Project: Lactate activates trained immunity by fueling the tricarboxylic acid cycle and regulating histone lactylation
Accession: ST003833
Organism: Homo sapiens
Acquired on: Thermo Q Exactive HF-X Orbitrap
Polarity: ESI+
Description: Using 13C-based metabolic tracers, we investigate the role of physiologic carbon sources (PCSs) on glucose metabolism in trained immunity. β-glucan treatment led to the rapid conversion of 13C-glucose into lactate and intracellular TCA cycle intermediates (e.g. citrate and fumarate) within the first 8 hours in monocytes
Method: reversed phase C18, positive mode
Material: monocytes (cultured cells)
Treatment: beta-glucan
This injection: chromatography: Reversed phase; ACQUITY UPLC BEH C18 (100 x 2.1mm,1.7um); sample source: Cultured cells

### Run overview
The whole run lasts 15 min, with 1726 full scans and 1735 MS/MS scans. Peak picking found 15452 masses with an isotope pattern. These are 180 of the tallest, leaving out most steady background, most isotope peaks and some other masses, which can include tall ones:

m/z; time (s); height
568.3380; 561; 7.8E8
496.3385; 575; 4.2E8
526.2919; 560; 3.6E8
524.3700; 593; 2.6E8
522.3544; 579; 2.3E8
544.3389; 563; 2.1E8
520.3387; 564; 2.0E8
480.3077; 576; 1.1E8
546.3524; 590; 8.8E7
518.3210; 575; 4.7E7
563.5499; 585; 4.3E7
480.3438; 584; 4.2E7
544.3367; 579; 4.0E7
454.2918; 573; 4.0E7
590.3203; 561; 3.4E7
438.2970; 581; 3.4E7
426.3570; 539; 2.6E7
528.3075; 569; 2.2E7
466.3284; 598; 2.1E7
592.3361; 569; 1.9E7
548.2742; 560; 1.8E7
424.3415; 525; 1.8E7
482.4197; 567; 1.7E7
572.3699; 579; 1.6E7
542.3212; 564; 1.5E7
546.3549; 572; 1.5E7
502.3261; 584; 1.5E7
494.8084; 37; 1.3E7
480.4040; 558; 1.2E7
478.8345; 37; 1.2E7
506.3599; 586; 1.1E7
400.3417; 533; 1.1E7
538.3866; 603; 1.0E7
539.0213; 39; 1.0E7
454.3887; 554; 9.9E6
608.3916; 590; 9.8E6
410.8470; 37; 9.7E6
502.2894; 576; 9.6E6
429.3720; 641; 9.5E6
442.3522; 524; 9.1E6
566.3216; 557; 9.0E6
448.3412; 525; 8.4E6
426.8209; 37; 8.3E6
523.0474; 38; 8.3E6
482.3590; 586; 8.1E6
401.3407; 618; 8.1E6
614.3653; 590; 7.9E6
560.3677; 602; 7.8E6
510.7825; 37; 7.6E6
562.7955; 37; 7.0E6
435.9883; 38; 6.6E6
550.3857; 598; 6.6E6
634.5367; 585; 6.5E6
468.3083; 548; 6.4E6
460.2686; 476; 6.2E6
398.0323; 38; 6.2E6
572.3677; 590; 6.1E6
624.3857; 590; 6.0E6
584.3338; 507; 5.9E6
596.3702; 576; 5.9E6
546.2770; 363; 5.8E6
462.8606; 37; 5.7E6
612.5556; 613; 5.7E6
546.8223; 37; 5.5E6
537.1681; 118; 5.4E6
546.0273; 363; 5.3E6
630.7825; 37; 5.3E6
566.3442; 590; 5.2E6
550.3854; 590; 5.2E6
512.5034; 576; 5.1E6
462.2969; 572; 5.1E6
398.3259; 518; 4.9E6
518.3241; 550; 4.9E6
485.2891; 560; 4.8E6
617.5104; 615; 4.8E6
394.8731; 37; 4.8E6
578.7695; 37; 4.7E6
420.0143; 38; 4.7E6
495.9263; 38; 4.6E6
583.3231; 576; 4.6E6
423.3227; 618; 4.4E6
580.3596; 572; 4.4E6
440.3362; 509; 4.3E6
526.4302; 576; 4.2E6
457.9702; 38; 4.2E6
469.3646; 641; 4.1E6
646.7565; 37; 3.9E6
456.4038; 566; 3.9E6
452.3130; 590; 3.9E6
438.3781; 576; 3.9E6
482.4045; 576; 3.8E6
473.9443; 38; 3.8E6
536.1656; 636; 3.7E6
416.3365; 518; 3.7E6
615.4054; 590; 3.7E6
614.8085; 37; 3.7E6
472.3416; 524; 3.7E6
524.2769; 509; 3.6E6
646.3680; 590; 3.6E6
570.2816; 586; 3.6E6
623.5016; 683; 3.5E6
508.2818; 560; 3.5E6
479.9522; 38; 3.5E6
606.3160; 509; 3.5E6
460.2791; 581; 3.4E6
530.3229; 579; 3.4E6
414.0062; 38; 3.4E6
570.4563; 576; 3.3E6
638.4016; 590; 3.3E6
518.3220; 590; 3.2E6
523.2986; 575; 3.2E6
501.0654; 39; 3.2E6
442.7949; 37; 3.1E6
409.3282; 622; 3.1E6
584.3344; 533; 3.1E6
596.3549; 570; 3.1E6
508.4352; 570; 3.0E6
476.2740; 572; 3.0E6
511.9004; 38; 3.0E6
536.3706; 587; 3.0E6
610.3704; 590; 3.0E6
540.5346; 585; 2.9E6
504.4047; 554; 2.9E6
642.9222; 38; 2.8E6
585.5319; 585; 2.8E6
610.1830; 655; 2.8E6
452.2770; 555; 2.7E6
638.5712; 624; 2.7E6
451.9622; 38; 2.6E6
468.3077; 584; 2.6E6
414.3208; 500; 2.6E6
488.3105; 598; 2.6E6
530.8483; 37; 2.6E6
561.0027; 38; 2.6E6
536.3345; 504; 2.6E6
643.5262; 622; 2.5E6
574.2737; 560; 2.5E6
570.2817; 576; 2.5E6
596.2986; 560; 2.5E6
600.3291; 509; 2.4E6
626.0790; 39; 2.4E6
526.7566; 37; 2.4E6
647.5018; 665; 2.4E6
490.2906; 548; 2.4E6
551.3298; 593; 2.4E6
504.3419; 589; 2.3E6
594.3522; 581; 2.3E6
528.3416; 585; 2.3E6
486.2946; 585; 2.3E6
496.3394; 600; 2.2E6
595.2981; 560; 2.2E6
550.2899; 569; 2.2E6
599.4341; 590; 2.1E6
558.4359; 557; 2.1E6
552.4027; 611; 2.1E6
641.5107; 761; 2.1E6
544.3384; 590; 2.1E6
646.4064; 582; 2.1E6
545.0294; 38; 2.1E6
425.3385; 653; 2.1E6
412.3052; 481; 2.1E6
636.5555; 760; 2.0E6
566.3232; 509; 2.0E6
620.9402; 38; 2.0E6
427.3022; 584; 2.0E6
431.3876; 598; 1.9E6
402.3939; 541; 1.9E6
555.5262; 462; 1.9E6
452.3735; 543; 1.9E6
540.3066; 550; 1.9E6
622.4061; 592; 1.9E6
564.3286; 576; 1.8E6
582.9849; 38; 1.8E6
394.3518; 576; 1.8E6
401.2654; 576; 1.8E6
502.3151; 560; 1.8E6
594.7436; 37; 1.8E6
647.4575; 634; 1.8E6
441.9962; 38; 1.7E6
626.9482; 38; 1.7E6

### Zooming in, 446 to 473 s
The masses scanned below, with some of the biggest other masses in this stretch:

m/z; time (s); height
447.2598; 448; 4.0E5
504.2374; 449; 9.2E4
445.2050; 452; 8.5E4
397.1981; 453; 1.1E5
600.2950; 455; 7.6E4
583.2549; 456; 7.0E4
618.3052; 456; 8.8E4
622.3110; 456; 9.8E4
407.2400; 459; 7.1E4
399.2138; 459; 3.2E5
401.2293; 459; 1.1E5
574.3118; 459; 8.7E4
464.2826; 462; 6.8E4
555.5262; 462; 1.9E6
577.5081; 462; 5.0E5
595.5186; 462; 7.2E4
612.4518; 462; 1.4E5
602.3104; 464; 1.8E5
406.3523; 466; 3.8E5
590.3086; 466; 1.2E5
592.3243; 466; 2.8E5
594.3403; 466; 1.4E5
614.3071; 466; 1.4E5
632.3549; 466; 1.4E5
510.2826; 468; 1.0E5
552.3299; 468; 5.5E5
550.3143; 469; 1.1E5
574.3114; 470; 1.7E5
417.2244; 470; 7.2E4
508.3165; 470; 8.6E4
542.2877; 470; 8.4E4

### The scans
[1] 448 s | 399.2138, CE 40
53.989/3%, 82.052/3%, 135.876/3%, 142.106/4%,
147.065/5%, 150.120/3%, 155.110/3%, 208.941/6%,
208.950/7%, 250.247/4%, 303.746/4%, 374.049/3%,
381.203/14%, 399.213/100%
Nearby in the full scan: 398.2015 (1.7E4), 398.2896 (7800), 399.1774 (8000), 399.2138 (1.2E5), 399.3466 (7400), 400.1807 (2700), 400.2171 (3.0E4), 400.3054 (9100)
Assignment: Tentative composition C22H32NaO5+. A better scan would help confirm this.

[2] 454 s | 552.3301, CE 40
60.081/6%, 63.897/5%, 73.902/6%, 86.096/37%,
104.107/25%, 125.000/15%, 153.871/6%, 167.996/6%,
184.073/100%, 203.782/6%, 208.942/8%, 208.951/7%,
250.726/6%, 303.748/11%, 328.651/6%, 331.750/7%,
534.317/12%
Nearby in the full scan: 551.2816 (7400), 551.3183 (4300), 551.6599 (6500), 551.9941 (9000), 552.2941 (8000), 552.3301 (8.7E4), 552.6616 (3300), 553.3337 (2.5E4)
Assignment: Tentatively the lipid LPC 18:2;O2 (C26H50NO9P, [M+H]+). Confidence 0.87.
Assigned peaks:
  60.081 C3H10N+
  86.096 C5H12N+
  104.107 C5H14NO+
  125.000 C2H6O4P+
  534.317 C26H49NO8P+ (H2O lost)

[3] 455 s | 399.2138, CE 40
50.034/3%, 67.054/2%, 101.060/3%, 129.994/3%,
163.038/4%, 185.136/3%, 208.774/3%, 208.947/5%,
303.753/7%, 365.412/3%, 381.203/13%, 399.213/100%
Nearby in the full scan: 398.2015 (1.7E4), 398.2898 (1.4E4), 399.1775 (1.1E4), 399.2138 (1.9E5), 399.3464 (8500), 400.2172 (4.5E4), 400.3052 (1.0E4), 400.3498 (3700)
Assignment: Tentative composition C22H32NaO5+.

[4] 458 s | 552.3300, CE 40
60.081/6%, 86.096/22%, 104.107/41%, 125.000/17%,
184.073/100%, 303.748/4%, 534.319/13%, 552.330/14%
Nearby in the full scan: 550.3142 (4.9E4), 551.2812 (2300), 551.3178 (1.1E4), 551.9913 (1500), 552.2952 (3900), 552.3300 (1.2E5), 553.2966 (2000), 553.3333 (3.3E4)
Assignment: Tentatively the lipid LPC 18:2;O2 (C26H50NO9P, [M+H]+). Confidence 0.90.
Assigned peaks:
  60.081 C3H10N+
  86.096 C5H12N+
  104.107 C5H14NO+
  125.000 C2H6O4P+
  534.319 C26H49NO8P+ (H2O lost)
  552.330 precursor

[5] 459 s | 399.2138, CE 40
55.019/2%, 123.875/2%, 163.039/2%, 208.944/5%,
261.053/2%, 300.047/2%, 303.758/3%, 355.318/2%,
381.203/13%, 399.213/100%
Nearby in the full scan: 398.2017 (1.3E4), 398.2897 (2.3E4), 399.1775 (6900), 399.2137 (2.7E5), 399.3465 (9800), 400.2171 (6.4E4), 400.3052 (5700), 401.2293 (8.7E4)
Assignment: Tentative composition C22H32NaO5+. Confidence 0.72.
Assigned peaks:
  55.019 C3H3O+
  163.039 C9H7O3+
  381.203 C22H30NaO4+ (H2O lost)
  399.213 precursor

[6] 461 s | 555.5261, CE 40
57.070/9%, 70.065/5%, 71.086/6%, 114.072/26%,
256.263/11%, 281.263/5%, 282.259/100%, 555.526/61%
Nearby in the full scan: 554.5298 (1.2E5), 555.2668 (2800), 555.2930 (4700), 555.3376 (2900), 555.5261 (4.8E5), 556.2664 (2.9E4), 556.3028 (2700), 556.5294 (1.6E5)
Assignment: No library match. Formula: undetermined. By mass alone: 71.086 C5H11+, 57.070 C4H9+.

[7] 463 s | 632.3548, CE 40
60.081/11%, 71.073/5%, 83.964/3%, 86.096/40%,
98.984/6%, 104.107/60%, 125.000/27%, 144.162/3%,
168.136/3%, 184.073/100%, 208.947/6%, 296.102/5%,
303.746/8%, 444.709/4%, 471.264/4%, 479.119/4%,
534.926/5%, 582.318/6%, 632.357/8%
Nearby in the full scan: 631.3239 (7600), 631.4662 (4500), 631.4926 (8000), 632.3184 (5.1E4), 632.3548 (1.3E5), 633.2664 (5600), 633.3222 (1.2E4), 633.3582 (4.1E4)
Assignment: Tentative composition C31H55NO10P+.
Assigned peaks:
  60.081 C3H10N+
  86.096 C5H12N+
  98.984 H4O4P+
  104.107 C5H14NO+
  125.000 C2H6O4P+
  208.947 C4H2O8P+
  471.264 C28H40O4P+
  582.318 C30H49NO8P+
  632.357 precursor

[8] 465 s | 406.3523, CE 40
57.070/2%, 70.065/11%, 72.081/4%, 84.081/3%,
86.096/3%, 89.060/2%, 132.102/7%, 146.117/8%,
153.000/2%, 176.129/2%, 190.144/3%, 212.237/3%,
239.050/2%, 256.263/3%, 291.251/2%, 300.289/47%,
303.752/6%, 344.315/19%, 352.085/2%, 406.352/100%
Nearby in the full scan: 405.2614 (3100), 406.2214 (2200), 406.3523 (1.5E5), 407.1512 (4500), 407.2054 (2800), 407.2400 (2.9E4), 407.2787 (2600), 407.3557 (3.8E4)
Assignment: Ion formula C22H48NO5+; adduct and structure open. Confidence 0.98. Likely class: Organonitrogen compounds.
Assigned peaks:
  70.065 C4H8N+
  72.081 C4H10N+
  84.081 C5H10N+
  86.096 C5H12N+
  132.102 C6H14NO2+
  146.117 C7H16NO2+
  176.129 C8H18NO3+
  190.144 C9H20NO3+
  212.237 C14H30N+
  256.263 C16H34NO+
  300.289 C18H38NO2+
  344.315 C20H42NO3+ (C2H6O2 lost)
  406.352 precursor

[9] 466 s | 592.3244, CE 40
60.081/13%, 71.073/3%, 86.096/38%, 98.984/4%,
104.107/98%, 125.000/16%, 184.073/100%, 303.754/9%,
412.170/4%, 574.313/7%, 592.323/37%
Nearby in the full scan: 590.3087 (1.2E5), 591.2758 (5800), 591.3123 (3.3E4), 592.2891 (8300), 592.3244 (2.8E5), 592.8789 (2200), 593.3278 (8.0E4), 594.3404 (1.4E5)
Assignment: Tentatively 2-(prostaglandin H2)-glycero-3-phosphocholine, CCCCCC(O)C=CC1C2CC(OO2)C1CC=CCCCC(=O)OC(CO)COP(=O)([O-])OCC[N+](C)(C)C or a related isomer (C28H50NO10P, [M+H]+). Confidence 0.51. Likely class: Fatty Acyls.
Assigned peaks:
  60.081 C3H10N+
  86.096 C5H12N+
  104.107 C5H14NO+
  125.000 C2H6O4P+
  574.313 C28H49NO9P+ (H2O lost)
  592.323 precursor
Possible structures for C28H50NO10P [M+H]+ (probability):
  2-(prostaglandin H2)-glycero-3-phosphocholine, CCCCCC(O)C=CC1C2CC(OO2)C1CC=CCCCC(=O)OC(CO)COP(=O)([O-])OCC[N+](C)(C)C: 16%
  2-(prostaglandin E2)-glycero-3-phosphocholine, CCCCCC(O)C=CC1C(O)CC(=O)C1CC=CCCCC(=O)OC(CO)COP(=O)([O-])OCC[N+](C)(C)C: 12%
  not listed: 72%

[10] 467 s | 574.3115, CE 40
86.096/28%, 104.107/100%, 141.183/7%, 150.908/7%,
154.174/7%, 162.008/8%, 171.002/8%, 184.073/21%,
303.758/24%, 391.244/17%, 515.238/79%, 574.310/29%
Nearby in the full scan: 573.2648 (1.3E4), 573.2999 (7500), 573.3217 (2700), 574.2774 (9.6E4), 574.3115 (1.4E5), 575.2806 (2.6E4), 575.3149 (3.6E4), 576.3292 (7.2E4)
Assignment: This mass peaks at the same time as that of scan 2, and the two masses fit one molecule, C26H50NO9P, as [M+H]+ there and [M+Na]+ here. Tentatively the lipid LPC 18:2;O2 (C26H50NO9P, [M+Na]+). Confidence 0.78.
Assigned peaks:
  86.096 C5H12N+
  104.107 C5H14NO+
  391.244 C21H36NaO5+
  515.238 C23H41NaO9P+ (C3H9N lost)
  574.310 precursor

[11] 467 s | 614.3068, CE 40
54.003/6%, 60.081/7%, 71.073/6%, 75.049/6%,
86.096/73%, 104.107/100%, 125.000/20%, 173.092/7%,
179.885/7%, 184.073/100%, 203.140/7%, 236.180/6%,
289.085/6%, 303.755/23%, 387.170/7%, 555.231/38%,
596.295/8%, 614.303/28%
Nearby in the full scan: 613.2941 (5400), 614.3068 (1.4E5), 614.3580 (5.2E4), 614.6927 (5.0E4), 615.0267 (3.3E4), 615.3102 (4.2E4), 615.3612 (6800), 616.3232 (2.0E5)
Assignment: Appears at about the same time as scan 9, and the two masses fit one molecule, C28H50NO10P, as [M+H]+ there and [M+Na]+ here. The ion is then C28H50NNaO10P+.
Assigned peaks:
  60.081 C3H10N+
  86.096 C5H12N+
  104.107 C5H14NO+
  203.140 C12H20NaO+
  289.085 C19H13O3+
  555.231 C25H41NaO10P+ (C3H9N lost)
  596.295 C28H48NNaO9P+ (H2O lost)
  614.303 precursor

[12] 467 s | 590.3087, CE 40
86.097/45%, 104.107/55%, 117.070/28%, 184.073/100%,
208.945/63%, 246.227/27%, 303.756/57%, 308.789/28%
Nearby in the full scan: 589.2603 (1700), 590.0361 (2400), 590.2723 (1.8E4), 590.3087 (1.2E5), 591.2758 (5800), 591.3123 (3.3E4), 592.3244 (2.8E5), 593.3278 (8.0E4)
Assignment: Tentative composition C28H49NO10P+. Confidence 0.53.
Assigned peaks:
  86.097 C5H12N+
  104.107 C5H14NO+
  117.070 C9H9+
Possible structures for C28H50NO11P [M+H-H2O]+ (probability):
  2-(prostaglandin G2)-glycero-3-phosphocholine, CCCCCC(C=CC1C2CC(OO2)C1CC=CCCCC(=O)OC(CO)COP(=O)([O-])OCC[N+](C)(C)C)OO: 16%
  not listed: 84%

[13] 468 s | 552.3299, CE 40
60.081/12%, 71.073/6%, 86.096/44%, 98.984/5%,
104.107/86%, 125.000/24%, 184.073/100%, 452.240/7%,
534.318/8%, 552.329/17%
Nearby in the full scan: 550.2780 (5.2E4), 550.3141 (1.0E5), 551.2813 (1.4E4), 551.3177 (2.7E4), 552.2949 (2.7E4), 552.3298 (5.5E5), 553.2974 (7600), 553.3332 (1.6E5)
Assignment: Tentatively the lipid LPC 18:2;O2 (C26H50NO9P, [M+H]+). Confidence 0.90.
Assigned peaks:
  60.081 C3H10N+
  86.096 C5H12N+
  98.984 H4O4P+
  104.107 C5H14NO+
  125.000 C2H6O4P+
  452.240 C20H39NO8P+
  534.318 C26H49NO8P+ (H2O lost)
  552.329 precursor

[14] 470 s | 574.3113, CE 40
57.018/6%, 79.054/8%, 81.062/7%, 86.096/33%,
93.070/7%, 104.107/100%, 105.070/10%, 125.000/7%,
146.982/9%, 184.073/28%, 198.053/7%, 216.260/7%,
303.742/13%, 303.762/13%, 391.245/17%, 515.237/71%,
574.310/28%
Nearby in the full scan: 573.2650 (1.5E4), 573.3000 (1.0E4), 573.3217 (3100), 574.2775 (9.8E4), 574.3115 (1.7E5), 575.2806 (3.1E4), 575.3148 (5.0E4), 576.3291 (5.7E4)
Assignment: This mass peaks at the same time as that of scan 2, and together they fit one molecule, C26H50NO9P, as [M+H]+ there and [M+Na]+ here. Tentatively the lipid LPC 18:2;O2 (C26H50NO9P, [M+Na]+). Confidence 0.77.
Assigned peaks:
  79.054 C6H7+
  86.096 C5H12N+
  93.070 C7H9+
  104.107 C5H14NO+
  105.070 C8H9+
  146.982 C2H5NaO4P+
  391.245 C21H36NaO5+
  515.237 C23H41NaO9P+ (C3H9N lost)
  574.310 precursor

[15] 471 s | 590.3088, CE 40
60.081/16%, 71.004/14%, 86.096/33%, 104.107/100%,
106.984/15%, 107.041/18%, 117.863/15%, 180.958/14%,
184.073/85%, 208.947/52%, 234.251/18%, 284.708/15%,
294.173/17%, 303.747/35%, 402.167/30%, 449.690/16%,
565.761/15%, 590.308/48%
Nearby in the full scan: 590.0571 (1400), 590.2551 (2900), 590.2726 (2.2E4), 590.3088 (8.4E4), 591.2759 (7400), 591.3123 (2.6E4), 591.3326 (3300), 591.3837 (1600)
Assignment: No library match. Formula: undetermined. By mass alone: 104.107 C5H14NO+, 86.096 C5H12N+, 60.081 C3H10N+. Possible markers: 104.107 (choline).

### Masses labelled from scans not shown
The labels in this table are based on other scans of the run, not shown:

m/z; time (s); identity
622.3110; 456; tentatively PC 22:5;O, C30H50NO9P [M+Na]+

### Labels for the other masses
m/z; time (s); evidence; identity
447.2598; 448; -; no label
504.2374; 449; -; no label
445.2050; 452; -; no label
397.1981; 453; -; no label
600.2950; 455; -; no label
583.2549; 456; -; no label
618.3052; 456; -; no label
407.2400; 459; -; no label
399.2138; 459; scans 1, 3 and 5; tentatively C22H32NaO5+
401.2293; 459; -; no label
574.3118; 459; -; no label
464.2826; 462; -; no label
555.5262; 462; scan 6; no label
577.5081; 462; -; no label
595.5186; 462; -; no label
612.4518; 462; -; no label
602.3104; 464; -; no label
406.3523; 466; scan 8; C22H48NO5+
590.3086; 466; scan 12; tentatively C28H49NO10P+
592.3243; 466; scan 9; tentatively 2-(prostaglandin H2)-glycero-3-phosphocholine or an isomer, C28H50NO10P [M+H]+
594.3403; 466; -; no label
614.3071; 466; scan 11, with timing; probably [M+Na]+ of the molecule that gives 592.3243 (C28H50NO10P)
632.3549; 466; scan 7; tentatively C31H55NO10P+
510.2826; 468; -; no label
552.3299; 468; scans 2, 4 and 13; tentatively LPC 18:2;O2, C26H50NO9P [M+H]+
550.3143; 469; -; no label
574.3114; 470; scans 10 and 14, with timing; probably [M+Na]+ of the molecule that gives 552.3299 (tentatively LPC 18:2;O2)
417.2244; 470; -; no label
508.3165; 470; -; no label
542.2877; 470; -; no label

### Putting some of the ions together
- At 466 s, 2 masses probably come from one molecule, tentatively 2-(prostaglandin H2)-glycero-3-phosphocholine or an isomer (C28H50NO10P): 592.3243 [M+H]+ and 614.3071 [M+Na]+.
- At 468 s, 2 masses probably come from one molecule, tentatively LPC 18:2;O2 (C26H50NO9P): 552.3299 [M+H]+ and 574.3114 [M+Na]+.